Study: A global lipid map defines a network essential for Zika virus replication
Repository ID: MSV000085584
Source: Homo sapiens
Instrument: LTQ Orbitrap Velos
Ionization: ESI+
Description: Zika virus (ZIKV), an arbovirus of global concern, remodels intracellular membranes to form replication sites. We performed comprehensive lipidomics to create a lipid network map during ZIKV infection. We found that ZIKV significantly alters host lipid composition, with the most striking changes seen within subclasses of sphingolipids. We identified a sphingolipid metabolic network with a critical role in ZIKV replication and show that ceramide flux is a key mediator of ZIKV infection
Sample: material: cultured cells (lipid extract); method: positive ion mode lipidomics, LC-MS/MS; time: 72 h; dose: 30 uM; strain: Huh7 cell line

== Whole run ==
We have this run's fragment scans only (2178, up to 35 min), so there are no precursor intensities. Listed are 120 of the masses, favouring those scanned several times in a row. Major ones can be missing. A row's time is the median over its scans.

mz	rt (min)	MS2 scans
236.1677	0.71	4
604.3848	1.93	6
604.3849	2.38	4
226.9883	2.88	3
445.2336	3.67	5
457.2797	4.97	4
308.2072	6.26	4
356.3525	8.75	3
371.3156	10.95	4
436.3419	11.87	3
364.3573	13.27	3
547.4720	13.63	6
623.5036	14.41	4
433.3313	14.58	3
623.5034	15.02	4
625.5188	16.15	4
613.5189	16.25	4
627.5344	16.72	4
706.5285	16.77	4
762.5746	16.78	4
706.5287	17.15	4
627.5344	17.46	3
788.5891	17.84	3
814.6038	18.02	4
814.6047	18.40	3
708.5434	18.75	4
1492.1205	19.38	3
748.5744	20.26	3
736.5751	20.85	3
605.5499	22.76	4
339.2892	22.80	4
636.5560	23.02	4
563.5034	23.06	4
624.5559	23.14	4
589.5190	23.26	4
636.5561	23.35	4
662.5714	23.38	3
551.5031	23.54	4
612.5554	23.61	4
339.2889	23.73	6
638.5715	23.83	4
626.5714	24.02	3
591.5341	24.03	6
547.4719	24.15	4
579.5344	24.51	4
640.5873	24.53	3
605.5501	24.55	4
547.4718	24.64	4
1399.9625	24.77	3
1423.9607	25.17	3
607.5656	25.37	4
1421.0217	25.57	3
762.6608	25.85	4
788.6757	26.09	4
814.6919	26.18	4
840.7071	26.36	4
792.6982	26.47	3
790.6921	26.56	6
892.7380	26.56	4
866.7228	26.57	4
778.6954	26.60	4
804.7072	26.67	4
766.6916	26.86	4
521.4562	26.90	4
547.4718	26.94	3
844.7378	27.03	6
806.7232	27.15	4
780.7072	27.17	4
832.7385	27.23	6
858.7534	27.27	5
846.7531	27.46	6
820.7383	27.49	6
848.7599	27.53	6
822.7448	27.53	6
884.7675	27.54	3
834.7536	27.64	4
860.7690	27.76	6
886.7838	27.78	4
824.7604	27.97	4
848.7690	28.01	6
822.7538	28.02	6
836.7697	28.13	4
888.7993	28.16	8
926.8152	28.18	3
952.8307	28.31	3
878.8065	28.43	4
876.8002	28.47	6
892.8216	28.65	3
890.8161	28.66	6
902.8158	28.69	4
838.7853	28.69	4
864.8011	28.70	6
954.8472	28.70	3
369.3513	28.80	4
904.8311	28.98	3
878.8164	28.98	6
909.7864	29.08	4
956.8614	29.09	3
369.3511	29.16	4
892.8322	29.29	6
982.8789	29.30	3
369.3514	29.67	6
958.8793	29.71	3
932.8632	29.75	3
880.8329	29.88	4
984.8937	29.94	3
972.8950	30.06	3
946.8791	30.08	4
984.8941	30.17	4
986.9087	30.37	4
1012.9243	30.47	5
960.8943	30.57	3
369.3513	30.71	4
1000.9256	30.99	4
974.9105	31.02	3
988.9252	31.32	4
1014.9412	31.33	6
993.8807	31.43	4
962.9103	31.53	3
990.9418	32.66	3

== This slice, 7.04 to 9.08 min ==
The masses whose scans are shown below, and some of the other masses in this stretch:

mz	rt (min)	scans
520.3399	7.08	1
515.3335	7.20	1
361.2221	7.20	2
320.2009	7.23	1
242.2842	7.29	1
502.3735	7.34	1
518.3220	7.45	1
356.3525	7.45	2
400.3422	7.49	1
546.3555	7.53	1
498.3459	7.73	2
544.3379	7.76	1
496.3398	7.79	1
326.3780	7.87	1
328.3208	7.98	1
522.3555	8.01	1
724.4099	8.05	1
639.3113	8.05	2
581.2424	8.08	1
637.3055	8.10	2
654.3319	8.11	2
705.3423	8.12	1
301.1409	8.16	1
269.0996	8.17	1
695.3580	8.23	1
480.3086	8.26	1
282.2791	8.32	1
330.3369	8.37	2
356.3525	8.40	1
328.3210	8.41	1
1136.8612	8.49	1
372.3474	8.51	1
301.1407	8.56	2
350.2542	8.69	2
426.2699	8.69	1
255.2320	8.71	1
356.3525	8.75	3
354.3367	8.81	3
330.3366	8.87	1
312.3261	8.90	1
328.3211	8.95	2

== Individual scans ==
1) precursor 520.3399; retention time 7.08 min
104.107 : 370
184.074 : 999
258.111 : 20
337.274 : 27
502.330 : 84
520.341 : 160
LPC 18:2, C26H50NO7P, [M+H]+; lysophosphatidylcholine by its class-specific fragments.
Annotated peaks:
- m/z 104.107 C5H14NO+
- m/z 184.074 C5H15NO4P+
- m/z 502.330 C26H49NO6P+ (H2O lost)
- m/z 520.341 C26H51NO7P+ (precursor)

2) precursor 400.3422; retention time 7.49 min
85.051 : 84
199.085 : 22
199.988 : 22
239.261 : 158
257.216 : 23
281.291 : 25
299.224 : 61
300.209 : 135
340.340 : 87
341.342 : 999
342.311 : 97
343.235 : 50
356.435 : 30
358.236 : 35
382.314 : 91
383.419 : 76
The ion is C23H46NO4+. Confidence 0.94.
Annotated peaks:
- m/z 341.342 C22H45O2+ (CHNO2 lost)

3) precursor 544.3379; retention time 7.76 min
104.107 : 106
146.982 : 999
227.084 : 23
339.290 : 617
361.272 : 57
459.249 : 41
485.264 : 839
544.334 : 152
C26H52NNaO7P+; most likely C26H52NO7P as [M+Na]+. No structure assigned. Confidence 0.99. Likely class: Glycerophospholipids.
Annotated peaks:
- m/z 104.107 C5H14NO+
- m/z 146.982 C2H5NaO4P+
- m/z 339.290 C21H39O3+
- m/z 361.272 C21H38NaO3+
- m/z 459.249 C21H41NaO7P+ (C5H11N lost)
- m/z 485.264 C23H43NaO7P+ (C3H9N lost)
- m/z 544.334 C26H52NNaO7P+ (precursor)

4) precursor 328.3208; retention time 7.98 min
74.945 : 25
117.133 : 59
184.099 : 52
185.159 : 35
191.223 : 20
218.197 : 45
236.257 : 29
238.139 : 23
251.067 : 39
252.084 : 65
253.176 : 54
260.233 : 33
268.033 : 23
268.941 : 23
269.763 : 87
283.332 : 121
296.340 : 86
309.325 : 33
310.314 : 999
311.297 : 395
The ion is C20H42NO2+.

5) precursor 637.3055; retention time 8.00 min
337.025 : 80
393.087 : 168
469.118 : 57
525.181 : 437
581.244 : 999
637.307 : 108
Tentative composition C33H51O8P2+. This ion alone may not settle the call. Confidence 0.72.
Annotated peaks:
- m/z 337.025 C11H15O8P2+
- m/z 393.087 C15H23O8P2+
- m/z 469.118 C21H27O8P2+
- m/z 525.181 C25H35O8P2+
- m/z 581.244 C29H43O8P2+ (C4H8 lost)
- m/z 637.307 C33H51O8P2+ (precursor)

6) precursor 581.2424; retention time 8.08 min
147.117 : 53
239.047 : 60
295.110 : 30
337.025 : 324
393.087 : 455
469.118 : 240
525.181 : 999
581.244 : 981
Mass differences fit C4H8 to 525.181. By mass alone: 147.117 C11H15+. Ranked ion formulas (unconfirmed): C29H43O8P2+, score 0.14.

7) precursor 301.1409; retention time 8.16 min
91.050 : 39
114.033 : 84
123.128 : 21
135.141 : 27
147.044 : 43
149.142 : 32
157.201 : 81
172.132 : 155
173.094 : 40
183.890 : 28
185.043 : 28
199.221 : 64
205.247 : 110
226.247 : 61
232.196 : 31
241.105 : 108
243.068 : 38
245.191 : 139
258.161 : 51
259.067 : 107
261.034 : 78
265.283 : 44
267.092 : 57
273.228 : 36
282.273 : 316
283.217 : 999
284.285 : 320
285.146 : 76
The ion is C16H22NaO4+. This ion alone may not settle the call. Some main peaks are unassigned, so the spectrum may be mixed.

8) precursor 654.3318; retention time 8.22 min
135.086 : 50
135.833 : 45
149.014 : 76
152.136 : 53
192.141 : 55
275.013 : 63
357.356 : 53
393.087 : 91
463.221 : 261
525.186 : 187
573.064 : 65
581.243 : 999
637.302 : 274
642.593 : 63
Tentative composition C33H54NO8P2+. The call may need more than this one scan. Confidence 0.69.
Annotated peaks:
- m/z 393.087 C15H23O8P2+
- m/z 581.243 C29H43O8P2+ (C4H11N lost)
Structure candidates for C33H50O8P2 [M+NH4]+, most likely first:
- CC(C)(C)c1ccc(OP2(=O)OCC3(CO2)COP(=O)(Oc2ccc(C(C)(C)C)cc2C(C)(C)C)OC3)c(C(C)(C)C)c1, p=34%
- not listed, p=66%

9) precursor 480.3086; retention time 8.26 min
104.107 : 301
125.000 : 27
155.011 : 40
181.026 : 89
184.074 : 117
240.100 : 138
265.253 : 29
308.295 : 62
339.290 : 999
The ion is C23H47NO7P+. Confidence 1.00. Likely class: Glycerophospholipids.
Annotated peaks:
- m/z 104.107 C5H14NO+
- m/z 155.011 C3H8O5P+
- m/z 181.026 C5H10O5P+
- m/z 184.074 C5H15NO4P+
- m/z 240.100 C8H19NO5P+
- m/z 308.295 C20H38NO+
- m/z 339.290 C21H39O3+

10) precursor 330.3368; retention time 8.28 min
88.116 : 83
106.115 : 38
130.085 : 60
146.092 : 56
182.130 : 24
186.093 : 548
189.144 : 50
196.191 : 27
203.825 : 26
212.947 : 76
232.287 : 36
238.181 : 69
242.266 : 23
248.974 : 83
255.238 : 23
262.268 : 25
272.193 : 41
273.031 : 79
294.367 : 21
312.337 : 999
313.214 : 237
Tentative composition C20H44NO2+. Some main peaks are unassigned, so the spectrum may be mixed.

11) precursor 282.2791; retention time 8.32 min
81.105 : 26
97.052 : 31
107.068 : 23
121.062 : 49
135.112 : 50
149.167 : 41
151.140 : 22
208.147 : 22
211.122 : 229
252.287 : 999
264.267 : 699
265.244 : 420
The ion is C18H36NO+. Some main peaks are unassigned, so the spectrum may be mixed.

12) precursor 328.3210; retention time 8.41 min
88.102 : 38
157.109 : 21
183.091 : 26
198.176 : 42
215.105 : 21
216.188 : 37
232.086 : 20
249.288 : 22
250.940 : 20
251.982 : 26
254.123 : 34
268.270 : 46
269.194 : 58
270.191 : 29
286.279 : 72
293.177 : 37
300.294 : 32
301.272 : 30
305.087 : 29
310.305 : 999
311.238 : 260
Tentative composition C20H42NO2+. Some main peaks are unassigned, so the spectrum may be mixed.

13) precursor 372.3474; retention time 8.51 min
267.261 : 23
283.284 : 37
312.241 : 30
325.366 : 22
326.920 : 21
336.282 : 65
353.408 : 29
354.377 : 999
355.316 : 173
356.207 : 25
Tentative composition C22H46NO3+. Some main peaks are unassigned, so the spectrum may be mixed.

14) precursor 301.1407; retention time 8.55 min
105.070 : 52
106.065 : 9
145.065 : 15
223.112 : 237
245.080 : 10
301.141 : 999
Tentative composition C16H22NaO4+. This scan alone may not settle the call. Confidence 0.75.
Annotated peaks:
- m/z 105.070 C8H9+
- m/z 145.065 C10H9O+
- m/z 223.112 C16H15O+
- m/z 301.141 C16H22NaO4+ (precursor)

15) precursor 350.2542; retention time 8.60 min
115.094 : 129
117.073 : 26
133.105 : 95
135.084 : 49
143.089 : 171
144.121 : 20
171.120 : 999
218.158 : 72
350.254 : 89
Ranked ion formulas (unconfirmed): C18H40NOS2+, score 0.21.

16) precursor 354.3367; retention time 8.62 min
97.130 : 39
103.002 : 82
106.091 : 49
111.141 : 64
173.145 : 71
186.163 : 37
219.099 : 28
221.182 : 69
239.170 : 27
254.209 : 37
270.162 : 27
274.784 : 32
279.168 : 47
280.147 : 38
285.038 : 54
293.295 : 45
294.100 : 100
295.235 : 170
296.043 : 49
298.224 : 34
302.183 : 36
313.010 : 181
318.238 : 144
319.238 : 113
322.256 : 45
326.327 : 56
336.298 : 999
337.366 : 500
The ion is C22H44NO2+. This scan alone may not settle the call.

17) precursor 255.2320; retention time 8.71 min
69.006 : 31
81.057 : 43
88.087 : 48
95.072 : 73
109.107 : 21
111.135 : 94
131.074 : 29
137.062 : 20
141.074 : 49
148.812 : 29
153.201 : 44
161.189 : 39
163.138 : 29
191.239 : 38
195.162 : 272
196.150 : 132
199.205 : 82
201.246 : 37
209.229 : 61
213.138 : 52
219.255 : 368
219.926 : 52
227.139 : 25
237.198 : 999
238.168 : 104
Tentative composition C16H31O2+. Some main peaks are unassigned, so the spectrum may be mixed.

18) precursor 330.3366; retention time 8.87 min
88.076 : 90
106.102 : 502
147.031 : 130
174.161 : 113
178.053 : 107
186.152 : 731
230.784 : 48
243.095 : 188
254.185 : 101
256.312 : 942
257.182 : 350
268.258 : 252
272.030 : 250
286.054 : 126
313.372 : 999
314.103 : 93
Tentative composition C20H44NO2+.

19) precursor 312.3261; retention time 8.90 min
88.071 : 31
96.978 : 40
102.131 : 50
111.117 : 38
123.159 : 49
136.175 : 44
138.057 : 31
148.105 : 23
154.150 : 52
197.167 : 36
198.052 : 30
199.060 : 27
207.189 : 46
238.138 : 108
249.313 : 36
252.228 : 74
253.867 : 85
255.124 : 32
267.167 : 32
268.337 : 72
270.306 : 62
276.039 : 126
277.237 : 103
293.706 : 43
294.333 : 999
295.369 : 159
Tentative composition C20H42NO+. This ion alone may not settle the call. Some main peaks are unassigned, so the spectrum may be mixed.

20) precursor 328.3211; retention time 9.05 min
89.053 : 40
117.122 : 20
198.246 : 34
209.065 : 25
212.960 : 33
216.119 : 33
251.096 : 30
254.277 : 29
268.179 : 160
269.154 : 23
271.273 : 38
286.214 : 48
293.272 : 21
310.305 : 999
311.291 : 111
The ion is C20H42NO2+. Some main peaks are unassigned, so the spectrum may be mixed.

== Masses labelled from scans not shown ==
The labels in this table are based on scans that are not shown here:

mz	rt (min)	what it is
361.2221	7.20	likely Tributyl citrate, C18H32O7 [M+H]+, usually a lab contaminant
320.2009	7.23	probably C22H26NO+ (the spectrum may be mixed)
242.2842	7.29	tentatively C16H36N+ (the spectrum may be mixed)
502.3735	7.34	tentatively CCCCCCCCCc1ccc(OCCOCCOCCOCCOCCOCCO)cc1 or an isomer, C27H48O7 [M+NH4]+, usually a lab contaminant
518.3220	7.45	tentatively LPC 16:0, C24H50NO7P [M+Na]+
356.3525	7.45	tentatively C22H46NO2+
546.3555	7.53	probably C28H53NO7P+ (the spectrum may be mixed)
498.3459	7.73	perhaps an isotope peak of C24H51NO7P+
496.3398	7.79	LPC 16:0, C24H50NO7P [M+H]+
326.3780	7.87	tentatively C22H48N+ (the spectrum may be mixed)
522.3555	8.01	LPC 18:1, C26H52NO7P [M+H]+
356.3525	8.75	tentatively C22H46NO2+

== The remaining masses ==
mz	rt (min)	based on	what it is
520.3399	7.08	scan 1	LPC 18:2, C26H50NO7P [M+H]+
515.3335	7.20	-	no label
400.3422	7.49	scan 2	C23H46NO4+
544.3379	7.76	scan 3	probably C26H52NO7P [M+Na]+
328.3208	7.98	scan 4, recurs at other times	probably C20H42NO2+ (perhaps background, or a peak's tail)
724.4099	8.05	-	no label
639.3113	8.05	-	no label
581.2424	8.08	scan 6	no label
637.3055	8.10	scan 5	tentatively C33H51O8P2+
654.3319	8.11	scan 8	tentatively C33H54NO8P2+
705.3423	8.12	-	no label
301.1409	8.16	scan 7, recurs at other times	probably C16H22NaO4+ (the spectrum may be mixed) (perhaps background, or a peak's tail)
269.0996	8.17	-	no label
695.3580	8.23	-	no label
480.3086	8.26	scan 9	C23H47NO7P+
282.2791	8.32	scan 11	probably C18H36NO+ (the spectrum may be mixed)
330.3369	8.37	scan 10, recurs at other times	tentatively C20H44NO2+ (the spectrum may be mixed) (perhaps background, or a peak's tail)
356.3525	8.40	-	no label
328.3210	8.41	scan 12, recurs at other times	tentatively C20H42NO2+ (the spectrum may be mixed) (perhaps background, or a peak's tail)
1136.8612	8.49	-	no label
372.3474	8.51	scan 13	tentatively C22H46NO3+ (the spectrum may be mixed)
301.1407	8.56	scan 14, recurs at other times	tentatively C16H22NaO4+ (perhaps background, or a peak's tail)
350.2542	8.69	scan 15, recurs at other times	no label (perhaps background, or a peak's tail)
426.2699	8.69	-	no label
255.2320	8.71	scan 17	tentatively C16H31O2+ (the spectrum may be mixed)
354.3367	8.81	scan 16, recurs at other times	probably C22H44NO2+ (perhaps background, or a peak's tail)
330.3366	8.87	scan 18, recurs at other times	tentatively C20H44NO2+ (perhaps background, or a peak's tail)
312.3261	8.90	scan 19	tentatively C20H42NO+ (the spectrum may be mixed)
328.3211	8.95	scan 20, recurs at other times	probably C20H42NO2+ (the spectrum may be mixed) (perhaps background, or a peak's tail)